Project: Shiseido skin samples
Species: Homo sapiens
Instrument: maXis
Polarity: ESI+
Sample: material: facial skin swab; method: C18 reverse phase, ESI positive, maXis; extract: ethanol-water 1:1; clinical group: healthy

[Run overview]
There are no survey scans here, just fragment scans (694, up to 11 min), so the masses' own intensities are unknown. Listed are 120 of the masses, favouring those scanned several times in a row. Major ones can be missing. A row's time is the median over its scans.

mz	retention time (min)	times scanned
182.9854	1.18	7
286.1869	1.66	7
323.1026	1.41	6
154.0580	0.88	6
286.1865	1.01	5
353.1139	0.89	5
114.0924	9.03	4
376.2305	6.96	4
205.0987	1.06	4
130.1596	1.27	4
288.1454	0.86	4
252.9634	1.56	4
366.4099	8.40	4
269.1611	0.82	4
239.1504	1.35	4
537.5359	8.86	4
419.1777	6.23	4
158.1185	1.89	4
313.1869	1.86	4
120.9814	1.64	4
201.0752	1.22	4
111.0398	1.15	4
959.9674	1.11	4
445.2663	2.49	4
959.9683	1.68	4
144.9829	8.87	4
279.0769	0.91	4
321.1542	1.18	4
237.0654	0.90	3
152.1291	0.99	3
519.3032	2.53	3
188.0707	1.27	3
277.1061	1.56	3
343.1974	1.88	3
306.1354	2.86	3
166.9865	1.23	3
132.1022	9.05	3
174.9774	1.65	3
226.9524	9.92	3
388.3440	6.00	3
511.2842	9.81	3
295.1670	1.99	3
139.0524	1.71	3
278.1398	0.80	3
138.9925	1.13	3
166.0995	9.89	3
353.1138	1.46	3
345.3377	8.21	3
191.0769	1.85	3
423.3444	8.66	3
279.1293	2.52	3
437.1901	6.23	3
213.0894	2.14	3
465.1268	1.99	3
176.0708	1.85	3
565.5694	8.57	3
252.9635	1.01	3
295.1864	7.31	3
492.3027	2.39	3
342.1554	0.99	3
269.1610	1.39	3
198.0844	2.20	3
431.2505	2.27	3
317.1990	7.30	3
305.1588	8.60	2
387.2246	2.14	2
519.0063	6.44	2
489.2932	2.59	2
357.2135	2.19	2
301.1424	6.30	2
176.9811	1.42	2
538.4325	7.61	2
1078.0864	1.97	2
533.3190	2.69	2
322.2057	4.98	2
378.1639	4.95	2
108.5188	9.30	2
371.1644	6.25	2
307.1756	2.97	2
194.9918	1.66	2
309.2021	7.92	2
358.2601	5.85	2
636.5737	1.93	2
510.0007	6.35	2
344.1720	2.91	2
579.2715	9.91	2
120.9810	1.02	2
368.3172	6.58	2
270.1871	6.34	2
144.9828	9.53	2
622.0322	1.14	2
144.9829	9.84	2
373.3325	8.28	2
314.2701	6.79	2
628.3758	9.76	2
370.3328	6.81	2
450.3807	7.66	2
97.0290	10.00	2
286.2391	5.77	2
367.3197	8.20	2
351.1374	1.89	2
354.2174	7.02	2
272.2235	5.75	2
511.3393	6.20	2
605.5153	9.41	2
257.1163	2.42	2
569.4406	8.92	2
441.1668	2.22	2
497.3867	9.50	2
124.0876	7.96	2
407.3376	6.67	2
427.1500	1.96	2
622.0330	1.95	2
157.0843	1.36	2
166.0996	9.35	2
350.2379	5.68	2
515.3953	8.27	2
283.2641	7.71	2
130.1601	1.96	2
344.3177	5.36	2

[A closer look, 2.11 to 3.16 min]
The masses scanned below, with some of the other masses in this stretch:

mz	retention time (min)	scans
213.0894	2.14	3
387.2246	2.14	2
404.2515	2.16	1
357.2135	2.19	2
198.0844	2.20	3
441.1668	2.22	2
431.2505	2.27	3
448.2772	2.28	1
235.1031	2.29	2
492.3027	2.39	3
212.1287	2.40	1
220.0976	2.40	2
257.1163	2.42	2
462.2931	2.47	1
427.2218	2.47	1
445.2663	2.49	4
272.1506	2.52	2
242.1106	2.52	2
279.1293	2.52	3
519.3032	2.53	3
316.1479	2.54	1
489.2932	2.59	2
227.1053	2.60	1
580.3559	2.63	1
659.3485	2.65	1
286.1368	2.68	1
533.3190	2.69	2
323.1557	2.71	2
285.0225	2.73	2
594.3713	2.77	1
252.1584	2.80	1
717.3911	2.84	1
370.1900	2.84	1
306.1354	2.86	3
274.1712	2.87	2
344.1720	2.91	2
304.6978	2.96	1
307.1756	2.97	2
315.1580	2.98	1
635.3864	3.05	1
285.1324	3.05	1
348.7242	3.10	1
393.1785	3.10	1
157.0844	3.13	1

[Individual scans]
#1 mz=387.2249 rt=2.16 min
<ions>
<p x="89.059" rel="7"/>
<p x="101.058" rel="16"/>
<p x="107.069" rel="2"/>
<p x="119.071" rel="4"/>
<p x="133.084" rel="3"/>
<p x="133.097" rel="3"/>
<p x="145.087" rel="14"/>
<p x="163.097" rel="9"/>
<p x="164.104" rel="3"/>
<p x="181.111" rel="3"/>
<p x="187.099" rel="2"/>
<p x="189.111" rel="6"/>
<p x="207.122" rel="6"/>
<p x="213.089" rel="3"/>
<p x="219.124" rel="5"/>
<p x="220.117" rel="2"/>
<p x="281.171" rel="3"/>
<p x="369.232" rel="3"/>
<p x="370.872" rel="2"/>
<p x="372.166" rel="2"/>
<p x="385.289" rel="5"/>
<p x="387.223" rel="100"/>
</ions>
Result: By mass alone: 107.069 C4H11O3+, 89.059 C4H9O2+. Possible markers: 89.059 (polyethylene glycol unit).

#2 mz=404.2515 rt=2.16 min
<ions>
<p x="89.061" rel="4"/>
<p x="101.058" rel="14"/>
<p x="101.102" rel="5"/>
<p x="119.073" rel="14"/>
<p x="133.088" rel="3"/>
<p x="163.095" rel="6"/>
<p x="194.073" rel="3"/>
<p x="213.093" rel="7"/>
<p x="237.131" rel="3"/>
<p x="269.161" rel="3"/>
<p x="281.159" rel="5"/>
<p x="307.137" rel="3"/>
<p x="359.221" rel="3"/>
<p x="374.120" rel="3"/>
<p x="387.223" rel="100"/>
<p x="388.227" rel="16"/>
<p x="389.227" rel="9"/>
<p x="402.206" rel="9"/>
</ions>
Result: Neutral losses: NH3 to 387.223.

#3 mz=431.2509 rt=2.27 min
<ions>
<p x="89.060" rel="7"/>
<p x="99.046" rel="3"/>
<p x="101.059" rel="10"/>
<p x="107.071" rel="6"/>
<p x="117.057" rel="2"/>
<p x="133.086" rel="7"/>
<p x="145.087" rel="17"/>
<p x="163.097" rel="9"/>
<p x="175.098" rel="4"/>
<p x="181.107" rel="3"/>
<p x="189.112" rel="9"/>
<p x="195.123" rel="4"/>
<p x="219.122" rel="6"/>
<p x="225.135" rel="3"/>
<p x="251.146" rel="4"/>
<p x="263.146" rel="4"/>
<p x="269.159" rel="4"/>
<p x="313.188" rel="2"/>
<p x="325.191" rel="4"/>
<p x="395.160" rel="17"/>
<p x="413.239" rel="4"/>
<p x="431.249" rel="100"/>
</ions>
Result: Neutral losses: H2O to 413.239. By mass alone: 89.060 C4H9O2+. Possible markers: 89.060 (polyethylene glycol unit).

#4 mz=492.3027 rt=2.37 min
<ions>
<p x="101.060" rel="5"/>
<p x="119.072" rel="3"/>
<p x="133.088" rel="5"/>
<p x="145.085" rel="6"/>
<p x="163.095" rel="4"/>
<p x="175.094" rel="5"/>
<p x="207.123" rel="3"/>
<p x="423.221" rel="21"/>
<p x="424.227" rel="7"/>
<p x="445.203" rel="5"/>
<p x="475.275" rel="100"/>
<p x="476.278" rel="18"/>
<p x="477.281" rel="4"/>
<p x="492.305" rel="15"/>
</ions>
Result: Neutral losses: NH3 to 475.275. Assigned product ions: 475.275 C20H43O12+, 145.085 C7H13O3+. Tentative composition C20H46NO12+. Estimated probability 0.68.
Candidates for C20H42O12 [M+NH4]+, with the chance of each:
- OCC(O)COCCOCCOCCOCCOCCOCCOCCOCC(O)CO (in silico) 0.05
- OCCOCCOCCOCC(O)COCCOCC(O)COCCOCCOCCO (in silico) 0.03
- OCCOCC(COCCOCCOCCOCC(COCCO)OCCO)OCCO (in silico) 0.03
- not listed 0.89

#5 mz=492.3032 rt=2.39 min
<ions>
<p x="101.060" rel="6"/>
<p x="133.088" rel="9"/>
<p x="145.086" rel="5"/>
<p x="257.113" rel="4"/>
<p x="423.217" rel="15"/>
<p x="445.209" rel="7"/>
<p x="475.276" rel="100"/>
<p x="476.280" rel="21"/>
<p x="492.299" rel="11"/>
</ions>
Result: Neutral losses: NH3 to 475.276. Peaks explained: 475.276 C20H43O12+, 145.086 C7H13O3+, 133.088 C6H13O3+, 101.060 C5H9O2+. Tentative composition C20H46NO12+. Estimated probability 0.68.
Candidates for C20H42O12 [M+NH4]+, with the chance of each:
- OCC(O)COCCOCCOCCOCCOCCOCCOCCOCC(O)CO (in silico) 0.05
- OCCOCCOCCOCC(O)COCCOCC(O)COCCOCCOCCO (in silico) 0.03
- OCCOCC(COCCOCCOCCOCC(COCCO)OCCO)OCCO (in silico) 0.03
- not listed 0.89

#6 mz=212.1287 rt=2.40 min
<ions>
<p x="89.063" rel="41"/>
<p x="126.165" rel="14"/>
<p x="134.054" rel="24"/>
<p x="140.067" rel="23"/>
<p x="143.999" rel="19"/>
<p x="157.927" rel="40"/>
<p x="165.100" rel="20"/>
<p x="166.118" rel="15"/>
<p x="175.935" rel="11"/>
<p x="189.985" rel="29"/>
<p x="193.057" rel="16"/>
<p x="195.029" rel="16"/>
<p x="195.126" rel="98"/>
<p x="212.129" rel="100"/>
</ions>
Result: Ion formula C11H18NO3+; adduct and structure open. This scan alone may not settle the call. Some main peaks are unassigned, so the spectrum may be mixed.

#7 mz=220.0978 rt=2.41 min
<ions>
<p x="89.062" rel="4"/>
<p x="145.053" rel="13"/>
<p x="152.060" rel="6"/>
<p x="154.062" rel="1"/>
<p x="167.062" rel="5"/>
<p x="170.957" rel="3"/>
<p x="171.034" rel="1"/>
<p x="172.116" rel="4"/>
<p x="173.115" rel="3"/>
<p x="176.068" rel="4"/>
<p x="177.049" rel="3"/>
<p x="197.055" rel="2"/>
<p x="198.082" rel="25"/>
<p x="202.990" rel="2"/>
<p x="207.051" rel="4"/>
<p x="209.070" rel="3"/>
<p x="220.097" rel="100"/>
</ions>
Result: Tentative composition C12H14NO3+. This scan alone may not settle the call.

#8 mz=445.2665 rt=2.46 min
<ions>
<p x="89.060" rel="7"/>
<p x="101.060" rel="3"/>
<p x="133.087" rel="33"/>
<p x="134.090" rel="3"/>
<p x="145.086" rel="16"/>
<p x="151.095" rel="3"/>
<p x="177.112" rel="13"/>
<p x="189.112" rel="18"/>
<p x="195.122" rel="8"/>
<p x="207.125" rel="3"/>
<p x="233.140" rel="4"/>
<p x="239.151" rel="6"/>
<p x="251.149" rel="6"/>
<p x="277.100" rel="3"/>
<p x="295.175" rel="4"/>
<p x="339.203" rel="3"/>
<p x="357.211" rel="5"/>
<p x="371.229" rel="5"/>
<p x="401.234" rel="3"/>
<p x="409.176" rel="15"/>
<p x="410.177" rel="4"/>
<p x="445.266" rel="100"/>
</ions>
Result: Tentative composition C19H41O11+. This scan alone may not settle the call. Estimated probability 0.77.
Candidates for C19H40O11 [M+H]+, with the chance of each:
- OCCOCCOCCOCCOCCOCCOCCOCCOCCOCO 0.28
- COC(O)COCCOCCOCCOCCOCCOCCOCCOCCO 0.05
- OCCOCCOCCOCC(COCCOCCOCCO)OCCOCCO 0.04
- not listed 0.63

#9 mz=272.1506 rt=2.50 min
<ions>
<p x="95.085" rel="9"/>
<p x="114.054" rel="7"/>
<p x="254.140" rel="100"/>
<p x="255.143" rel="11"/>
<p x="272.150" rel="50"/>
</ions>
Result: Level 4: C13H21NO5 | [M+H]+.

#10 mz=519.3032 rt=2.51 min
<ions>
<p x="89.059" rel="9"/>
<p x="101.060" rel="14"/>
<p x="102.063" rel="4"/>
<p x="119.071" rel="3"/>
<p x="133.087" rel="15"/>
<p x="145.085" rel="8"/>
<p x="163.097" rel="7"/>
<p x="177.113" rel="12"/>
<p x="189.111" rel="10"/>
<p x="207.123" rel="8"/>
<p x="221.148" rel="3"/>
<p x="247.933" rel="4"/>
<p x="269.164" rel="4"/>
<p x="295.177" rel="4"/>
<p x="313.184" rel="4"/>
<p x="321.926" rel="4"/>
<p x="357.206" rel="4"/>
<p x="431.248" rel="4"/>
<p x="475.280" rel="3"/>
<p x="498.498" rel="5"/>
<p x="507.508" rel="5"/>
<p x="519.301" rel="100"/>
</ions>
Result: By mass alone: 89.059 C4H9O2+. Possible markers: 89.059 (polyethylene glycol unit). Formula candidates: C28H43N2O7+, score 0.23.

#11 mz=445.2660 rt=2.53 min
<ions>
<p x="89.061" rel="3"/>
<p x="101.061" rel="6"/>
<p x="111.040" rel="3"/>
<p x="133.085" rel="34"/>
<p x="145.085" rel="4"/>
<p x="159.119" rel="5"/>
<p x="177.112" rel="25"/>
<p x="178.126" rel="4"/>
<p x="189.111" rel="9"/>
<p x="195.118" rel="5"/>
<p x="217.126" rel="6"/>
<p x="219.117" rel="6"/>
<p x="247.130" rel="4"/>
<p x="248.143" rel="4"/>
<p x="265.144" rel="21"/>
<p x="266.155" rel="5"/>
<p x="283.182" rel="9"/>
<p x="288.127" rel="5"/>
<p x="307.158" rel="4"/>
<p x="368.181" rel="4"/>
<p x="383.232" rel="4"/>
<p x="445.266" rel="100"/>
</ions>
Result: Ion C19H41O11+, likely [M+H]+ of C19H40O11; structure open. This scan alone may not settle the call. Estimated probability 0.87.

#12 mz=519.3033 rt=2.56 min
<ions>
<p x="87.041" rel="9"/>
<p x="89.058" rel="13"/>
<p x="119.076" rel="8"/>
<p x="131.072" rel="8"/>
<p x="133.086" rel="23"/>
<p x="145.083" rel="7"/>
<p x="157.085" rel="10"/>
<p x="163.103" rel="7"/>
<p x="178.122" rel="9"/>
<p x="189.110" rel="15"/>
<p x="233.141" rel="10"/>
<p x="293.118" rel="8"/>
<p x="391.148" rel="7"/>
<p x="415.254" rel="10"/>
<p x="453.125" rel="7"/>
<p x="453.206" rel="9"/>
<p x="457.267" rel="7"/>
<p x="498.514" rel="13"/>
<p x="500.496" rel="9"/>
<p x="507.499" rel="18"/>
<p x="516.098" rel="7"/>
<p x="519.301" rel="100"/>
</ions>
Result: By mass alone: 89.058 C4H9O2+. Possible markers: 89.058 (polyethylene glycol unit).

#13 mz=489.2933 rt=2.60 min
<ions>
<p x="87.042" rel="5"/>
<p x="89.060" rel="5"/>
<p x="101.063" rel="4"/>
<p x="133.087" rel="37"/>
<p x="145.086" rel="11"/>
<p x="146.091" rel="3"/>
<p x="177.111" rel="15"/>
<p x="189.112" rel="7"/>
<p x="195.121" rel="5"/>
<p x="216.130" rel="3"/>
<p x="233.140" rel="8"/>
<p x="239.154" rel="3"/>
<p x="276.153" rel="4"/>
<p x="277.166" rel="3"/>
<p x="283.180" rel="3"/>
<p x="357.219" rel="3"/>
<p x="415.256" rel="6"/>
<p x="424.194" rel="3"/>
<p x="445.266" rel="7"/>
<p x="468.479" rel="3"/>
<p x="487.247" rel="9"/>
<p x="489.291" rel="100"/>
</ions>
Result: Ion C21H45O12+, likely [M+H]+ of C21H44O12; structure open. This scan alone may not settle the call. Estimated probability 0.86.

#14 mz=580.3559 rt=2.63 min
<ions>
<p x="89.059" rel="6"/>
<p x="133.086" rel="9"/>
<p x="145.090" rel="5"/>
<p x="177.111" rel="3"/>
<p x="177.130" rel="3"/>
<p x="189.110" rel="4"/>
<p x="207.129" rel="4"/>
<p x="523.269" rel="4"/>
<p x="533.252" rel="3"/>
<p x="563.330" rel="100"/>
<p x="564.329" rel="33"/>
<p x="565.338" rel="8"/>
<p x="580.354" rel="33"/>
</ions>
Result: Neutral losses: NH3 to 563.330. By mass alone: 89.059 C4H9O2+.

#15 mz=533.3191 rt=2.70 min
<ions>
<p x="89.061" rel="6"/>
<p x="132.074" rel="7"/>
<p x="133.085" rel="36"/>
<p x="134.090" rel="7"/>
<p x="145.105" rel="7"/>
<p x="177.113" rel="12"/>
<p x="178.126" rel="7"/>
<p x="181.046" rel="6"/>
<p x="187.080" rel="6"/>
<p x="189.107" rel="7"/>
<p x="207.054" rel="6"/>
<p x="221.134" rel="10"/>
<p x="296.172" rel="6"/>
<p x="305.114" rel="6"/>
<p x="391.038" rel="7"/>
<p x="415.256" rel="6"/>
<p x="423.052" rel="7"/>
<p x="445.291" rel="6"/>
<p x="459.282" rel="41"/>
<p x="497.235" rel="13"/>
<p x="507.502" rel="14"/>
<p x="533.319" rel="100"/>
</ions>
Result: Tentative composition C23H49O13+. This scan alone may not settle the call.

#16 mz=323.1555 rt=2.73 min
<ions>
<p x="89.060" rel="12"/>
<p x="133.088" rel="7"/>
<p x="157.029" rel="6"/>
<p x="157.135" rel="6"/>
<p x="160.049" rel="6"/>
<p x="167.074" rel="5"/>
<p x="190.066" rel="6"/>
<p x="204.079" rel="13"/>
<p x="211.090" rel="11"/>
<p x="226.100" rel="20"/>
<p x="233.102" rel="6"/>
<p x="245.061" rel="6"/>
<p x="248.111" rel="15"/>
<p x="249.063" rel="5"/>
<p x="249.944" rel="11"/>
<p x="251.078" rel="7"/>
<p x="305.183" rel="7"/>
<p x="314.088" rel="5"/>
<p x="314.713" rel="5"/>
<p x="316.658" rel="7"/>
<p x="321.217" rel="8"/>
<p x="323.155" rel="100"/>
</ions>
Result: By mass alone: 157.135 C8H17N2O+, 89.060 C4H9O2+. Possible markers: 89.060 (polyethylene glycol unit).

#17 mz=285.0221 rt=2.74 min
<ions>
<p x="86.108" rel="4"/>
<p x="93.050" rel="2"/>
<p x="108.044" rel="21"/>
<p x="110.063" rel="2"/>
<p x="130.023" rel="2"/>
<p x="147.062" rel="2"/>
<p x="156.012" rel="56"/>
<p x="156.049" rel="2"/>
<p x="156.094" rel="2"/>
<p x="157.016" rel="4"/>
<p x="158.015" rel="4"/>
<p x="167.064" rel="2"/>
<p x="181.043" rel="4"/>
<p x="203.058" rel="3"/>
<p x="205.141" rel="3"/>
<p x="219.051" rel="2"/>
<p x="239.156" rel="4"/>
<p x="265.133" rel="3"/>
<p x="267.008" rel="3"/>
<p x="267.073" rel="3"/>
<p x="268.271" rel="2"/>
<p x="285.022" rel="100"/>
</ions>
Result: Tentatively Sulfaclozine, Nc1ccc(S(=O)(=O)Nc2cncc(Cl)n2)cc1 (C10H9ClN4O2S, [M+H]+). Estimated probability 0.58. Likely class: Benzene and substituted derivatives.
Candidates for C10H9ClN4O2S [M+H]+, with the chance of each:
- Sulfaclozine, Nc1ccc(S(=O)(=O)Nc2cncc(Cl)n2)cc1 0.58
- Sulfachloropyridazine, Nc1ccc(S(=O)(=O)Nc2ccc(Cl)nn2)cc1 0.34
- not listed 0.08

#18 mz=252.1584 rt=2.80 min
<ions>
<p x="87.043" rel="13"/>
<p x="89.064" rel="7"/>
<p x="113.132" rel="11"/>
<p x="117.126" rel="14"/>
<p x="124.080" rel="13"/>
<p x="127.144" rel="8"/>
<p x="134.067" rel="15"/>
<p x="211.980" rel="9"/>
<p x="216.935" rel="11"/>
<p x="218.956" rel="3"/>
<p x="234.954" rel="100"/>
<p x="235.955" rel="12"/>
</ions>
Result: By mass alone: 117.126 C7H17O+, 113.132 C8H17+, 87.043 C4H7O2+.

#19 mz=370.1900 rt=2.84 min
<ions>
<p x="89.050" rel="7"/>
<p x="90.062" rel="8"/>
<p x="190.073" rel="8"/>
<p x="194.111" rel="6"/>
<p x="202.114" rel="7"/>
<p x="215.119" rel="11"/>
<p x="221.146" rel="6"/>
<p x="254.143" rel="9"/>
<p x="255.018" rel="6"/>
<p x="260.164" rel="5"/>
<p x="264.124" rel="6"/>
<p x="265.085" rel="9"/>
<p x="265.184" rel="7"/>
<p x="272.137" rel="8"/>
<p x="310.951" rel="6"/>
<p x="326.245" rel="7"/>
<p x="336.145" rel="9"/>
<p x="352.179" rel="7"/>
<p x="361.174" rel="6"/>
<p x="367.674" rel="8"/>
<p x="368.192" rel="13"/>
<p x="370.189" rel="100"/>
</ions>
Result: Neutral losses: H2O to 352.179.

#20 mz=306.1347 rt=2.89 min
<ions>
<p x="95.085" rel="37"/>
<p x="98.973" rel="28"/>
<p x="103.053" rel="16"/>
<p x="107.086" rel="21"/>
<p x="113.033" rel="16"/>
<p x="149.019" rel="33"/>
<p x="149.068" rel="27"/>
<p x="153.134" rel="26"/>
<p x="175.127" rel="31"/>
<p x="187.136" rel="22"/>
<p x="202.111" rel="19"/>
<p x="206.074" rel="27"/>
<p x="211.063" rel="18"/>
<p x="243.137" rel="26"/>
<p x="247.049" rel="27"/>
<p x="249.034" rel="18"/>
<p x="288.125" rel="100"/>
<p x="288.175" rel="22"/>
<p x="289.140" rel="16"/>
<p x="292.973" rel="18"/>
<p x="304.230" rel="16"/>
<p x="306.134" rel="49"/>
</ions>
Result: Neutral losses: H2O to 288.125, C8H13NO5 to 103.053.

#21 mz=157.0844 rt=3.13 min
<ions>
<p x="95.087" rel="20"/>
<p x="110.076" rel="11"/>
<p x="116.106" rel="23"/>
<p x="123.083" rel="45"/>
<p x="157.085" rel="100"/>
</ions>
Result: Tentative composition C8H13O3+. This scan alone may not settle the call.

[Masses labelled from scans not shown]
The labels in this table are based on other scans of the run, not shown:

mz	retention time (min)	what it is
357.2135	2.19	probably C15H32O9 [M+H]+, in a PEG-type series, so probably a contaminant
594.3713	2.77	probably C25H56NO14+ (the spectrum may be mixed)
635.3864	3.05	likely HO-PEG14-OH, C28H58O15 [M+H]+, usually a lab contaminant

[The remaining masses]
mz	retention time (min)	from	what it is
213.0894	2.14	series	probably an ethoxylated polymer, in a series with steps of C2H4O
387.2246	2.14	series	probably an ethoxylated polymer, in a series with steps of C2H4O
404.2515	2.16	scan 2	unknown
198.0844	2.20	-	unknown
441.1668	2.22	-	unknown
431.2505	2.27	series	probably an ethoxylated polymer, in a series with steps of C2H4O
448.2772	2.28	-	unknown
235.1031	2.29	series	probably an ethoxylated polymer, in a series with steps of C2H4O
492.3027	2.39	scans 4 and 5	tentatively C20H46NO12+
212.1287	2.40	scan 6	probably C11H18NO3+ (the spectrum may be mixed)
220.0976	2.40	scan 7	tentatively C12H14NO3+
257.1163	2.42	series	probably an ethoxylated polymer, in a series with steps of C2H4O
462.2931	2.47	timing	probably [M+NH4]+ of the molecule that gives 445.2663 (C19H40O11), in a PEG-type series, so probably a contaminant
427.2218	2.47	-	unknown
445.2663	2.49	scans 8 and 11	probably C19H40O11 [M+H]+, in a PEG-type series, so probably a contaminant
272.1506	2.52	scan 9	probably C13H21NO5 [M+H]+
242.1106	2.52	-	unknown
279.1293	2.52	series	probably an ethoxylated polymer, in a series with steps of C2H4O
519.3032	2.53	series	probably an ethoxylated polymer, in a series with steps of C2H4O
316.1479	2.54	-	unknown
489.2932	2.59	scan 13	probably C21H44O12 [M+H]+, in a PEG-type series, so probably a contaminant
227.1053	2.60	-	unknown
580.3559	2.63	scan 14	unknown
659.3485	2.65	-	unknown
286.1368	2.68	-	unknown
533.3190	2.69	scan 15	tentatively C23H49O13+, in a PEG-type series, so probably a contaminant
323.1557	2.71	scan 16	unknown
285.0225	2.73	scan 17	tentatively Sulfaclozine, C10H9ClN4O2S [M+H]+, often an added standard
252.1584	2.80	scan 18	unknown
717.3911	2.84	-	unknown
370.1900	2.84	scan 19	unknown
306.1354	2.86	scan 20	unknown
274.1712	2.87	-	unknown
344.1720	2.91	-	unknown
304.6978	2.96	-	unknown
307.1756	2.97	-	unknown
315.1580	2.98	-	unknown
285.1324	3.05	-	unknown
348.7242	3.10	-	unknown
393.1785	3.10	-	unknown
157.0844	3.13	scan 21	tentatively C8H13O3+

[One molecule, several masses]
- At 2.49 min, 2 masses probably come from one molecule, C19H40O11, in a PEG-type series, so probably a contaminant: 445.2663 [M+H]+ and 462.2931 [M+NH4]+.